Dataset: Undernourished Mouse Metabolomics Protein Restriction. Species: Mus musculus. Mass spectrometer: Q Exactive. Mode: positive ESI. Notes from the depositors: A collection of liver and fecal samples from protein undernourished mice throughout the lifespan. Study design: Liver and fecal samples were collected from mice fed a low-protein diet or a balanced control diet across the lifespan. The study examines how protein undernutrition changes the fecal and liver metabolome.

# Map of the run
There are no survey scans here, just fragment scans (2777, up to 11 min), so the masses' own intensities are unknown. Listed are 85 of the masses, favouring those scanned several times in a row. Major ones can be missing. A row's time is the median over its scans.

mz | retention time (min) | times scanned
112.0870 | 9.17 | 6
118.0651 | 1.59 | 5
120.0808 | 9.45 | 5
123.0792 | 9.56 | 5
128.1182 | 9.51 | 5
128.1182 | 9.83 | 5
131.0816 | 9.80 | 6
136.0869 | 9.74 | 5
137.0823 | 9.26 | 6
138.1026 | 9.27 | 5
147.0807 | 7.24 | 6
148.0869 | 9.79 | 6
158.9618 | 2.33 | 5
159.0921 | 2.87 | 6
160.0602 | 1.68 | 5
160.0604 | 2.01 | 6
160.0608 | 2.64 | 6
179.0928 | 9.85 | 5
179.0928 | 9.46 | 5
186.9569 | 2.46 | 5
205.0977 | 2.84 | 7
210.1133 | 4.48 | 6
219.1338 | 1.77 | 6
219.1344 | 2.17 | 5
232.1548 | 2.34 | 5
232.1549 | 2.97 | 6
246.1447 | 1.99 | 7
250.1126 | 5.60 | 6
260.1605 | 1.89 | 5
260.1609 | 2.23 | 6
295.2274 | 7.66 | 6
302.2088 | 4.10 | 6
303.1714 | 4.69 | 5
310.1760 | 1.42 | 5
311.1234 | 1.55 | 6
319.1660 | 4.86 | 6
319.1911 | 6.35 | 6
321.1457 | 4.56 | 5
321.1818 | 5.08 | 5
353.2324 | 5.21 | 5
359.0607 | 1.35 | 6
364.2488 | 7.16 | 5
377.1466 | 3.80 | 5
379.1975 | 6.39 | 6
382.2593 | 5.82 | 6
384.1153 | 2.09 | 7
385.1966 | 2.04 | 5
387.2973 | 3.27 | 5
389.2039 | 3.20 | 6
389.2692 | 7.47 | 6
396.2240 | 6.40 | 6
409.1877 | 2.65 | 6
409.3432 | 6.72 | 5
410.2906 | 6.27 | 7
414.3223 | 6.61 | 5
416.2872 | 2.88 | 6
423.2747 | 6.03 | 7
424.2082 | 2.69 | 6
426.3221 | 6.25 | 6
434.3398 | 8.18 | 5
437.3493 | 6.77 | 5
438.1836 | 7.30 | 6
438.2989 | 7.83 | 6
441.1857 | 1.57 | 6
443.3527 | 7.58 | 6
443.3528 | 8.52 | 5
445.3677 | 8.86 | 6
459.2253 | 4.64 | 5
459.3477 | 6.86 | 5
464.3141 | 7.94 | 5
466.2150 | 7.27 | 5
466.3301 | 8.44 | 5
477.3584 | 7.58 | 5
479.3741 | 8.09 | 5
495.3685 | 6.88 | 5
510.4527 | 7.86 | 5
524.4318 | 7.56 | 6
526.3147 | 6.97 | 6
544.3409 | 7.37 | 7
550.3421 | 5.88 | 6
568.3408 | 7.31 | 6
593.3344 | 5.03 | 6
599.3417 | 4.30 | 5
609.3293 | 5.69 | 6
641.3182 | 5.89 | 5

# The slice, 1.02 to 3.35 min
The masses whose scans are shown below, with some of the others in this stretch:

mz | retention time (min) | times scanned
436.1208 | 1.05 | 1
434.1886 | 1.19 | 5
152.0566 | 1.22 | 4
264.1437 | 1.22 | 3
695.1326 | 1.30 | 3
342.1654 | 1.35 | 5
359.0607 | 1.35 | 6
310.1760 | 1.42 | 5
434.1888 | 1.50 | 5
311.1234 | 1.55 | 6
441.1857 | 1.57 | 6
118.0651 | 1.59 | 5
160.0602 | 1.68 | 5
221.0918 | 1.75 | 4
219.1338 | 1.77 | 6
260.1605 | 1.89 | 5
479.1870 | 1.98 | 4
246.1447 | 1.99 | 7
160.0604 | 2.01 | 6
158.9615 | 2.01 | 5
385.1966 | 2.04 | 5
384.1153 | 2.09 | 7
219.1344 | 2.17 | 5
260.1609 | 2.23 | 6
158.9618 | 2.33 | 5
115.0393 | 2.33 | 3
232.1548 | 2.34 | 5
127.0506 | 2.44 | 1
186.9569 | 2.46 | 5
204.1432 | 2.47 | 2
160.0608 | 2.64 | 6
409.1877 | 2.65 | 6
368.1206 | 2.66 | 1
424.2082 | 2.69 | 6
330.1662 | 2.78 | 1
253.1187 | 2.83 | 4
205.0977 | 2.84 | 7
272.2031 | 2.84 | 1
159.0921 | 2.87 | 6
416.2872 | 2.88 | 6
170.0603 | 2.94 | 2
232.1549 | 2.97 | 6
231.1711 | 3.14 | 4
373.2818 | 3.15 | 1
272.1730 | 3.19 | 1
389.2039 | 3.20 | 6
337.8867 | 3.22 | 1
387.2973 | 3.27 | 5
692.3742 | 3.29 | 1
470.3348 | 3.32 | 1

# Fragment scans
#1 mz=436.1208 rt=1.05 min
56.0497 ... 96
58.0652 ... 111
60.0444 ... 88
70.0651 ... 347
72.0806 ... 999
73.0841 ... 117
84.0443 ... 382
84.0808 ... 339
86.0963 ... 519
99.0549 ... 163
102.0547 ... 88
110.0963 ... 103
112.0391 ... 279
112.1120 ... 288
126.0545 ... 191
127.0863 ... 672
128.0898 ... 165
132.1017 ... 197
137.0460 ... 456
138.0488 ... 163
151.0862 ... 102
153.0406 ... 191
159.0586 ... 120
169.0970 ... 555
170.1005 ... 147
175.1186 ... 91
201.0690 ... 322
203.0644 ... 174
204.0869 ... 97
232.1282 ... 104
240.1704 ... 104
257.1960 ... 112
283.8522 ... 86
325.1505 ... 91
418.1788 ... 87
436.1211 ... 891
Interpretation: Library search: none. Tentative formulas, best first: C16H26N3O7S2+ 0.33. Low-mass fragments fit 137.0460 C5H5N4O+, 112.1120 C7H14N+, 112.0391 C5H6NO2+, 110.0963 C7H12N+, 102.0547 C4H8NO2+, 99.0549 C4H7N2O+, 86.0963 C5H12N+, 84.0808 C5H10N+, 84.0443 C4H6NO+, 72.0806 C4H10N+, 70.0651 C4H8N+, 60.0444 C2H6NO+, 58.0652 C3H8N+, 56.0497 C3H6N+. Commonly read as 86.0963 (leucine or isoleucine immonium), 84.0808 (lysine or pipecolate immonium), 84.0443 (glutamate or glutamine fragment), though other structures fit.

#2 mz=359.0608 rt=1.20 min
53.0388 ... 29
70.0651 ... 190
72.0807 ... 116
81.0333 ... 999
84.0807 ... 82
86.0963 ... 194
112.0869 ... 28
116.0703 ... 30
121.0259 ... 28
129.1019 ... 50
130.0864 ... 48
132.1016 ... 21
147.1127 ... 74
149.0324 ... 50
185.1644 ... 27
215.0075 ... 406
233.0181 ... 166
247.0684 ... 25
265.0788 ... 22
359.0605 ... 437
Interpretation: The ion is C11H17N2NaO8P+.
Fragment ions: m/z 70.0651 C4H8N+ | m/z 72.0807 C4H10N+ | m/z 81.0333 C5H5O+ | m/z 84.0807 C5H10N+ | m/z 86.0963 C5H12N+ | m/z 129.1019 C6H13N2O+ | m/z 130.0864 C6H12NO2+ | m/z 147.1127 C6H15N2O2+ | m/z 149.0324 C5H6N2NaO2+ | m/z 359.0605 C11H17N2NaO8P+ precursor

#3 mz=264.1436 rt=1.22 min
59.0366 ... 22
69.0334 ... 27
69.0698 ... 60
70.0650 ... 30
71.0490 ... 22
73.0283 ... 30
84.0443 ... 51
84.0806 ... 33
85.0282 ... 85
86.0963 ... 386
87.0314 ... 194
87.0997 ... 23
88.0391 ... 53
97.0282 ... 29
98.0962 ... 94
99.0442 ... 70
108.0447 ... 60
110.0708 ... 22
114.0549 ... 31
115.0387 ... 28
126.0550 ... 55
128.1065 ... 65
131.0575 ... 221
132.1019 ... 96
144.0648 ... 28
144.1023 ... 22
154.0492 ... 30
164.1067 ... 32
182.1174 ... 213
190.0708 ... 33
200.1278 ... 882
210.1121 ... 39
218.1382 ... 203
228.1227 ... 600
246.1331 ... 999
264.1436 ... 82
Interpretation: Level 3: related to the [M+H]+ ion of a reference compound, CC(C)(C)C(N)C(=O)OCC(=O)C(O)C(O)C(O)CO, with -CH2O (-30.0106 Da). Ion C11H22NO6+, neutral C11H21NO6. The scaffold is a hypothesis.
Fragment ions: m/z 69.0698 C5H9+ | m/z 84.0806 C5H10N+ | m/z 85.0282 C4H5O2+ | m/z 86.0963 C5H12N+ | m/z 97.0282 C5H5O2+ | m/z 98.0962 C6H12N+ | m/z 126.0550 C6H8NO2+ | m/z 128.1065 C7H14NO+ | m/z 132.1019 C6H14NO2+ | m/z 144.1023 C7H14NO2+ | m/z 164.1067 C10H14NO+ | m/z 182.1174 C10H16NO2+ | m/z 200.1278 C10H18NO3+ | m/z 210.1121 C11H16NO3+ | m/z 218.1382 C10H20NO4+ | m/z 228.1227 C11H18NO4+ | m/z 246.1331 C11H20NO5+ | m/z 264.1436 C11H22NO6+ precursor

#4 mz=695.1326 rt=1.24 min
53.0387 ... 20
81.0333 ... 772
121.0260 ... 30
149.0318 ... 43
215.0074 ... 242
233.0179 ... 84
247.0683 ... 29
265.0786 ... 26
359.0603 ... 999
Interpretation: C22H34N4NaO16P2+; most likely C11H17N2O8P as [2M+Na]+. No structure assigned. This ion alone may not settle the call.
Fragment ions: m/z 81.0333 C5H5O+ | m/z 149.0318 C5H6N2NaO2+

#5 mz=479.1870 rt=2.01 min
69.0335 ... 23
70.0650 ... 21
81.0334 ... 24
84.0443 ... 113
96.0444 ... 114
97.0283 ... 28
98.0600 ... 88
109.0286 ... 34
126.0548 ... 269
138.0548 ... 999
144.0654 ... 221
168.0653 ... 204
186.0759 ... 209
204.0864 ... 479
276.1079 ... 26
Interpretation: [M+H-H2O]+ of C19H32N2O13; probably (NAG)(NAM)-None, CC(=O)NC1C(OC2C(CO)OC(O)C(NC(C)=O)C2OC(C)C(=O)O)OC(CO)C(O)C1O or a near isomer. Class: Organooxygen compounds.
Fragment ions: m/z 84.0443 C4H6NO+ | m/z 96.0444 C5H6NO+ | m/z 98.0600 C5H8NO+ | m/z 126.0548 C6H8NO2+ | m/z 138.0548 C7H8NO2+ | m/z 144.0654 C6H10NO3+ | m/z 168.0653 C8H10NO3+ | m/z 186.0759 C8H12NO4+ | m/z 204.0864 C8H14NO5+
Candidates, with the chance of each: 0.48 (NAG)(NAM)-None, CC(=O)NC1C(OC2C(CO)OC(O)C(NC(C)=O)C2OC(C)C(=O)O)OC(CO)C(O)C1O as [M+H-H2O]+ | 0.07 (NAG)(anNAM)-None, CC(=O)NC1C(OC2C3COC(O3)C(NC(C)=O)C2OC(C)C(=O)O)OC(CO)C(O)C1O as [M+H]+ | 0.07 beta-MurNAc-(1->4)-GlcpNAc, CC(=O)NC1C(O)OC(CO)C(OC2OC(CO)C(O)C(OC(C)C(=O)O)C2NC(C)=O)C1O as [M+H-H2O]+ | 0.03 CC(=O)NC1C(OC(=O)C(C)OC2C(O)C(CO)OC(O)C2NC(C)=O)OC(CO)C(O)C1O as [M+H-H2O]+ | 0.35 none of these

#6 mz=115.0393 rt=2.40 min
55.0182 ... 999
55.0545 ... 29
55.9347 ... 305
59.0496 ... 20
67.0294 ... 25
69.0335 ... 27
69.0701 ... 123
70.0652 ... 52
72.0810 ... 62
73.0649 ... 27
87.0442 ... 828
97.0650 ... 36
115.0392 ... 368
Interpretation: The ion is C5H7O3+. Possibly formed in the source.
Fragment ions: m/z 55.0182 C3H3O+ | m/z 87.0442 C4H7O2+ | m/z 115.0392 C5H7O3+ precursor

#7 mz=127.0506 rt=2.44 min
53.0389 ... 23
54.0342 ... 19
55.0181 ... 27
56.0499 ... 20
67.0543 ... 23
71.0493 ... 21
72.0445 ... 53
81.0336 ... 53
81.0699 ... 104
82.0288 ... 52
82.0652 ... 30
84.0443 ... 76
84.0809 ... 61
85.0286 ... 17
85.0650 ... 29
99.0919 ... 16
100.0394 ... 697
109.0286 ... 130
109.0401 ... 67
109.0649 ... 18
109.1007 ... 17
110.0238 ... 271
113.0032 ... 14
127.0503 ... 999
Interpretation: The ion is C5H7N2O2+.
Fragment ions: m/z 72.0445 C3H6NO+ | m/z 82.0288 C4H4NO+ | m/z 84.0443 C4H6NO+ | m/z 100.0394 C4H6NO2+ | m/z 109.0401 C5H5N2O+ | m/z 110.0238 C5H4NO2+ | m/z 127.0503 C5H7N2O2+ precursor

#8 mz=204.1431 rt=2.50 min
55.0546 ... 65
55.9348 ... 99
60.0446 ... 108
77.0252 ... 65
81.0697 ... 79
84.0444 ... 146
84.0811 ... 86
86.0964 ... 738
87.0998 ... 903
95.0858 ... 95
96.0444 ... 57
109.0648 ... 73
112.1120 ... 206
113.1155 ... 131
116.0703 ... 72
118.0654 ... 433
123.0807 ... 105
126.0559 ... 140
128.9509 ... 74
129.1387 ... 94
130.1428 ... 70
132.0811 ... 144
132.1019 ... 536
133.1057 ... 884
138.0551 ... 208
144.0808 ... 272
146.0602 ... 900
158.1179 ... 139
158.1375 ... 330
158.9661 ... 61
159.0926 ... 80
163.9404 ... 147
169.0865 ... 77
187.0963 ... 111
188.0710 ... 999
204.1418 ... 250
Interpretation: Best ion formula, uncertain: C10H22NOS+. This scan alone may not settle the call. Some main peaks are unassigned, so the spectrum may be mixed.

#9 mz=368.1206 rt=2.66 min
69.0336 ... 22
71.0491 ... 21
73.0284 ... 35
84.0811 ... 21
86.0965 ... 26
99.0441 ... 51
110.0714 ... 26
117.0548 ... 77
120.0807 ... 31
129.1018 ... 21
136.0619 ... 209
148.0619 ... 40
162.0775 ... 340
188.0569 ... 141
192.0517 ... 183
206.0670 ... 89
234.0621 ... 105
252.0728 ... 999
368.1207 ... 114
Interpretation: C14H18N5O7+; most likely C14H17N5O7 as [M+H]+. No structure assigned. Class: Purine nucleosides.
Fragment ions: m/z 99.0441 C5H7O2+ | m/z 117.0548 C5H9O3+ | m/z 136.0619 C5H6N5+ | m/z 162.0775 C7H8N5+ | m/z 188.0569 C8H6N5O+ | m/z 192.0517 C7H6N5O2+ | m/z 206.0670 C8H8N5O2+ | m/z 252.0728 C9H10N5O4+ | m/z 368.1207 C14H18N5O7+ precursor
Candidates for C14H17N5O7 [M+H]+, with the chance of each: 0.21 O=C(O)CC(Nc1ncnc2c1ncn2C1CC(O)C(CO)O1)C(=O)O (in silico) | 0.79 none of these

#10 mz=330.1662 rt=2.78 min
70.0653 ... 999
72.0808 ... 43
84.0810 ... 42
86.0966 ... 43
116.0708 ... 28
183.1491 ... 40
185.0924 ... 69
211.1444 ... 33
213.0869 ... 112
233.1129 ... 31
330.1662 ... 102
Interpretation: C14H24N3O6+; most likely C14H23N3O6 as [M+H]+. No structure assigned.
Fragment ions: m/z 70.0653 C4H8N+ | m/z 72.0808 C4H10N+ | m/z 84.0810 C5H10N+ | m/z 86.0966 C5H12N+ | m/z 183.1491 C10H19N2O+ | m/z 185.0924 C8H13N2O3+ | m/z 213.0869 C9H13N2O4+ | m/z 330.1662 C14H24N3O6+ precursor
Candidates for C14H23N3O6 [M+H]+, with the chance of each: 0.48 Pro-Asp-Val, CC(C)C(NC(=O)C(CC(=O)O)NC(=O)C1CCCN1)C(=O)O | 0.52 none of these

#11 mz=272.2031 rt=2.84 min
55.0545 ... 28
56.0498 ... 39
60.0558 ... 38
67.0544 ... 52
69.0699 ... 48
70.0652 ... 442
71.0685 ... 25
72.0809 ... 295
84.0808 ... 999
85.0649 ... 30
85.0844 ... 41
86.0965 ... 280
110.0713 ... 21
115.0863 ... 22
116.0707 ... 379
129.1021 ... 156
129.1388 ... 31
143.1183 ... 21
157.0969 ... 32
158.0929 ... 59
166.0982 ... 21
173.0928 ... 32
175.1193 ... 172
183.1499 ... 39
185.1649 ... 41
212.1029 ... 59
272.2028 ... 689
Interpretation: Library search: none. No formula scored well. Low-mass fragments fit 86.0965 C5H12N+, 84.0808 C5H10N+, 72.0809 C4H10N+, 70.0652 C4H8N+, 67.0544 C5H7+. Commonly read as 86.0965 (leucine or isoleucine immonium), 84.0808 (lysine or pipecolate immonium), 70.0652 (proline immonium), though other structures fit.

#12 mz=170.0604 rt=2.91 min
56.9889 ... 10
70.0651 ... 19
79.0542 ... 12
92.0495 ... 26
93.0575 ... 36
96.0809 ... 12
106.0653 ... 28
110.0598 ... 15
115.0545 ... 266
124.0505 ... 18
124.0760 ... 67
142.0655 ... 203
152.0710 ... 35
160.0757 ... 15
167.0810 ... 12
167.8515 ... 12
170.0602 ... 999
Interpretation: The ion is C11H8NO+.
Fragment ions: m/z 115.0545 C9H7+ | m/z 142.0655 C10H8N+ | m/z 170.0602 C11H8NO+ precursor

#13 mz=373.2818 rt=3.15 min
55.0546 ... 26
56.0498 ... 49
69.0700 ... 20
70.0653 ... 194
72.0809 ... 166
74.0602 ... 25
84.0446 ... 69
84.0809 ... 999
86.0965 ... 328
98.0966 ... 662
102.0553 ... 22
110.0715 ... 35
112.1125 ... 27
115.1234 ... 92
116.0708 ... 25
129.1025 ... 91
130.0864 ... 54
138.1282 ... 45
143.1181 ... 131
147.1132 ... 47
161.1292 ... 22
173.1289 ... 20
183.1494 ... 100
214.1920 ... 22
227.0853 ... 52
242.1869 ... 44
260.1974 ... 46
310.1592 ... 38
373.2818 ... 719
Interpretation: C18H37N4O4+; most likely C18H36N4O4 as [M+H]+. No structure assigned.
Fragment ions: m/z 56.0498 C3H6N+ | m/z 70.0653 C4H8N+ | m/z 72.0809 C4H10N+ | m/z 84.0446 C4H6NO+ | m/z 84.0809 C5H10N+ | m/z 86.0965 C5H12N+ | m/z 98.0966 C6H12N+ | m/z 115.1234 C6H15N2+ | m/z 129.1025 C6H13N2O+ | m/z 130.0864 C6H12NO2+ | m/z 138.1282 C9H16N+ | m/z 143.1181 C7H15N2O+ | m/z 147.1132 C6H15N2O2+ | m/z 183.1494 C10H19N2O+ | m/z 242.1869 C12H24N3O2+ | m/z 260.1974 C12H26N3O3+ | m/z 373.2818 C18H37N4O4+ precursor

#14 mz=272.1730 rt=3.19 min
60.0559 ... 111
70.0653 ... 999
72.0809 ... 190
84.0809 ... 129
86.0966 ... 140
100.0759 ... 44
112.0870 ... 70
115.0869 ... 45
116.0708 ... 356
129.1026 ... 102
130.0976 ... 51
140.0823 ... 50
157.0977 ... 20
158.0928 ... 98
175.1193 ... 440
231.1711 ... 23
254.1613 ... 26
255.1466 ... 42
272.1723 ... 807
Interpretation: C11H22N5O3+; most likely C11H21N5O3 as [M+H]+. No structure assigned. Class: Carboxylic acids and derivatives.
Fragment ions: m/z 70.0653 C4H8N+ | m/z 72.0809 C4H10N+ | m/z 84.0809 C5H10N+ | m/z 86.0966 C5H12N+ | m/z 100.0759 C5H10NO+ | m/z 112.0870 C5H10N3+ | m/z 115.0869 C5H11N2O+ | m/z 116.0708 C5H10NO2+ | m/z 129.1026 C6H13N2O+ | m/z 130.0976 C5H12N3O+ | m/z 140.0823 C6H10N3O+ | m/z 158.0928 C6H12N3O2+ | m/z 175.1193 C6H15N4O2+ | m/z 255.1466 C11H19N4O3+ | m/z 272.1723 C11H22N5O3+ precursor

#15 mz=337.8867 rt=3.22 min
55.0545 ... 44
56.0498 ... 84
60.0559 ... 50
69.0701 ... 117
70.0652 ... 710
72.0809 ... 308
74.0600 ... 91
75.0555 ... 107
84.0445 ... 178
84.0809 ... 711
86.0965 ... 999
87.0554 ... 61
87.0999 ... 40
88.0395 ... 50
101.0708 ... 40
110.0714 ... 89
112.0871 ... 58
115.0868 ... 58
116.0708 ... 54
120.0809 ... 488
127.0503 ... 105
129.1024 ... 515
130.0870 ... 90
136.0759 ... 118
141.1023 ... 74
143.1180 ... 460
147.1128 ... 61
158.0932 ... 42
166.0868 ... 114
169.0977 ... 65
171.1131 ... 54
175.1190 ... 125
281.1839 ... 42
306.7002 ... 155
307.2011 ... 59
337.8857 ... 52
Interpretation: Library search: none. No formula scored well. Low-mass fragments fit 136.0759 C8H10NO+, 130.0870 C6H12NO2+, 129.1024 C6H13N2O+, 127.0503 C5H7N2O2+, 120.0809 C8H10N+, 116.0708 C5H10NO2+, 115.0868 C5H11N2O+, 112.0871 C5H10N3+, 110.0714 C5H8N3+, 87.0554 C3H7N2O+, 86.0965 C5H12N+, 84.0809 C5H10N+, 84.0445 C4H6NO+, 75.0555 C2H7N2O+, 74.0600 C3H8NO+, 72.0809 C4H10N+, 70.0652 C4H8N+, 69.0701 C5H9+, 56.0498 C3H6N+. Commonly read as 120.0809 (phenylalanine immonium), 86.0965 (leucine or isoleucine immonium), 84.0809 (lysine or pipecolate immonium), though other structures fit.

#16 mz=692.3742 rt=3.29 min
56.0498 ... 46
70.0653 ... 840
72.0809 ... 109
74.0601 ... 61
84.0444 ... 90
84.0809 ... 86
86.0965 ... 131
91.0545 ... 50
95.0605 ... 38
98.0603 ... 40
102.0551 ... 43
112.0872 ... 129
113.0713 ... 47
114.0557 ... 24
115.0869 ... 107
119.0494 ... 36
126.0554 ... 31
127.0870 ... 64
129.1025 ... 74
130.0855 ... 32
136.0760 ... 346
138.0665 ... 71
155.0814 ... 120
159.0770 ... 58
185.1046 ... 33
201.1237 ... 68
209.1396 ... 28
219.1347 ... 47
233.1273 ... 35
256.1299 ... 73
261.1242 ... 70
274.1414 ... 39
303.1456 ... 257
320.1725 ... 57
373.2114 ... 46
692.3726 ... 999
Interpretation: C31H50N9O9+; most likely C31H49N9O9 as [M+H]+. No structure assigned. Class: Polypeptides.
Fragment ions: m/z 56.0498 C3H6N+ | m/z 70.0653 C4H8N+ | m/z 72.0809 C4H10N+ | m/z 74.0601 C3H8NO+ | m/z 84.0444 C4H6NO+ | m/z 84.0809 C5H10N+ | m/z 86.0965 C5H12N+ | m/z 91.0545 C7H7+ | m/z 95.0605 C5H7N2+ | m/z 98.0603 C5H8NO+ | m/z 102.0551 C4H8NO2+ | m/z 112.0872 C5H10N3+ | m/z 113.0713 C5H9N2O+ | m/z 115.0869 C5H11N2O+ | m/z 119.0494 C8H7O+ | m/z 127.0870 C6H11N2O+ | m/z 129.1025 C6H13N2O+ | m/z 136.0760 C8H10NO+ | m/z 138.0665 C6H8N3O+ | m/z 155.0814 C7H11N2O2+ | m/z 159.0770 C6H11N2O3+ | m/z 201.1237 C9H17N2O3+ | m/z 261.1242 C14H17N2O3+ | m/z 320.1725 C15H22N5O3+ | m/z 692.3726 C31H50N9O9+ precursor
Candidates for C31H49N9O9 [M+H]+, with the chance of each: 0.14 CC(C)C(NC(=O)C(NC(=O)CNC(=O)C1CCCN1C(=O)C(CCCNC(=N)N)NC(=O)C(N)Cc1ccc(O)cc1)C(C)O)C(=O)O (in silico) | 0.86 none of these

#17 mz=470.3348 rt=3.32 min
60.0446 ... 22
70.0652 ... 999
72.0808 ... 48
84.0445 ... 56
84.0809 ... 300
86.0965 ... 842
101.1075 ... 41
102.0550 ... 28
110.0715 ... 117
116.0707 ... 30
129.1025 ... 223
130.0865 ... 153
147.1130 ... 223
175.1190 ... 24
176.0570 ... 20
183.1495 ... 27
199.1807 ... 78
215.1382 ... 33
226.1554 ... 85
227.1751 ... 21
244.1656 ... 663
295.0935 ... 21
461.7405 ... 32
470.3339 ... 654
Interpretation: C23H44N5O5+; most likely C23H43N5O5 as [M+H]+. No structure assigned. Class: Polypeptides.
Fragment ions: m/z 70.0652 C4H8N+ | m/z 72.0808 C4H10N+ | m/z 84.0445 C4H6NO+ | m/z 84.0809 C5H10N+ | m/z 86.0965 C5H12N+ | m/z 101.1075 C5H13N2+ | m/z 110.0715 C5H8N3+ | m/z 129.1025 C6H13N2O+ | m/z 130.0865 C6H12NO2+ | m/z 147.1130 C6H15N2O2+ | m/z 199.1807 C11H23N2O+ | m/z 226.1554 C11H20N3O2+ | m/z 244.1656 C11H22N3O3+ | m/z 470.3339 C23H44N5O5+ precursor

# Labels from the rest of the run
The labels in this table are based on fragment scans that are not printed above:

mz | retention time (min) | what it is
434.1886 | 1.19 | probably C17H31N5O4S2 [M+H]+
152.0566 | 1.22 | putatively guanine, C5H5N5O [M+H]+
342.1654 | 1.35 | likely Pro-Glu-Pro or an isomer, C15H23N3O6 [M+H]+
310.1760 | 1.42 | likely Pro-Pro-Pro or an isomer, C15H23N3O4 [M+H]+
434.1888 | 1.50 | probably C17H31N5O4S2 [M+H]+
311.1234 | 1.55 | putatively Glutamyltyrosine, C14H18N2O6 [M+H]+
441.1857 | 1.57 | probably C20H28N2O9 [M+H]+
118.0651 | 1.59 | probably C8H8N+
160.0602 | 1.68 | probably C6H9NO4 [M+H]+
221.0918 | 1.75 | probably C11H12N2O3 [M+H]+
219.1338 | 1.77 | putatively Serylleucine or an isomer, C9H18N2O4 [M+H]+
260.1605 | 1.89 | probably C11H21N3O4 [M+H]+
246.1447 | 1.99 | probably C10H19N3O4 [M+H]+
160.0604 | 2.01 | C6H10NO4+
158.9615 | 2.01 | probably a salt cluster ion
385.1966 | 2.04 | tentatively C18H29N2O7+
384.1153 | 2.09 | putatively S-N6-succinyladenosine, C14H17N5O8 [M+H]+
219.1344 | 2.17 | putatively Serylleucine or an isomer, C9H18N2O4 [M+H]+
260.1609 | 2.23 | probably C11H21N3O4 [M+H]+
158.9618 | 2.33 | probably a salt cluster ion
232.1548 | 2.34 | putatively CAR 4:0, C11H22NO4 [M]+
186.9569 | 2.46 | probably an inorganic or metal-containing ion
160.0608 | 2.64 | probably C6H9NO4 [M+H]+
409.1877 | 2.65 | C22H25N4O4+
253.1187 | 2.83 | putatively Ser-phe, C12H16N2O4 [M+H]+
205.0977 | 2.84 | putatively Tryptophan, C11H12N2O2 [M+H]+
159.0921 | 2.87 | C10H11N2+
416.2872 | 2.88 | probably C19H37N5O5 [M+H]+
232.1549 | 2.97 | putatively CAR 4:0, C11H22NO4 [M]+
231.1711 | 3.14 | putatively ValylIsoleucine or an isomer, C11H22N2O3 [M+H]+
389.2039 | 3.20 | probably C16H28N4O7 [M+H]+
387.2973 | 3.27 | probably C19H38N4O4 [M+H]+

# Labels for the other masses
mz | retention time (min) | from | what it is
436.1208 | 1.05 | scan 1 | not assigned
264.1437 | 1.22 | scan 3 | probably C11H21NO6 [M+H]+
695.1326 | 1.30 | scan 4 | probably C11H17N2O8P [2M+Na]+
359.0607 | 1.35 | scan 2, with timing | probably [M+Na]+ of the molecule that gives 695.1326 (C11H17N2O8P)
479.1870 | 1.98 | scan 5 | likely (NAG)(NAM)-None or an isomer, C19H32N2O13 [M+H-H2O]+
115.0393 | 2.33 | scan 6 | C5H7O3+
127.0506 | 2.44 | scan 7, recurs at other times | C5H7N2O2+ (perhaps background, or a peak's tail)
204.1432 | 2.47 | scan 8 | tentatively C10H22NOS+ (the spectrum may be mixed)
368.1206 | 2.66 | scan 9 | probably C14H17N5O7 [M+H]+
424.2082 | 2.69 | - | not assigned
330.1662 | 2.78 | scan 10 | probably C14H23N3O6 [M+H]+
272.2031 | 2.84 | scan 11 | not assigned
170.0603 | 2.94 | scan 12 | C11H8NO+
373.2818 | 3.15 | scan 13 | probably C18H36N4O4 [M+H]+
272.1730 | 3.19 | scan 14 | probably C11H21N5O3 [M+H]+
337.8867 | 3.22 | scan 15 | not assigned
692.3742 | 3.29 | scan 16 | probably C31H49N9O9 [M+H]+
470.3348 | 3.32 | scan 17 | probably C23H43N5O5 [M+H]+

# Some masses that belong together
- At 1.30 min, 2 masses probably come from one molecule, C11H17N2O8P: 695.1326 [2M+Na]+ and 359.0607 [M+Na]+.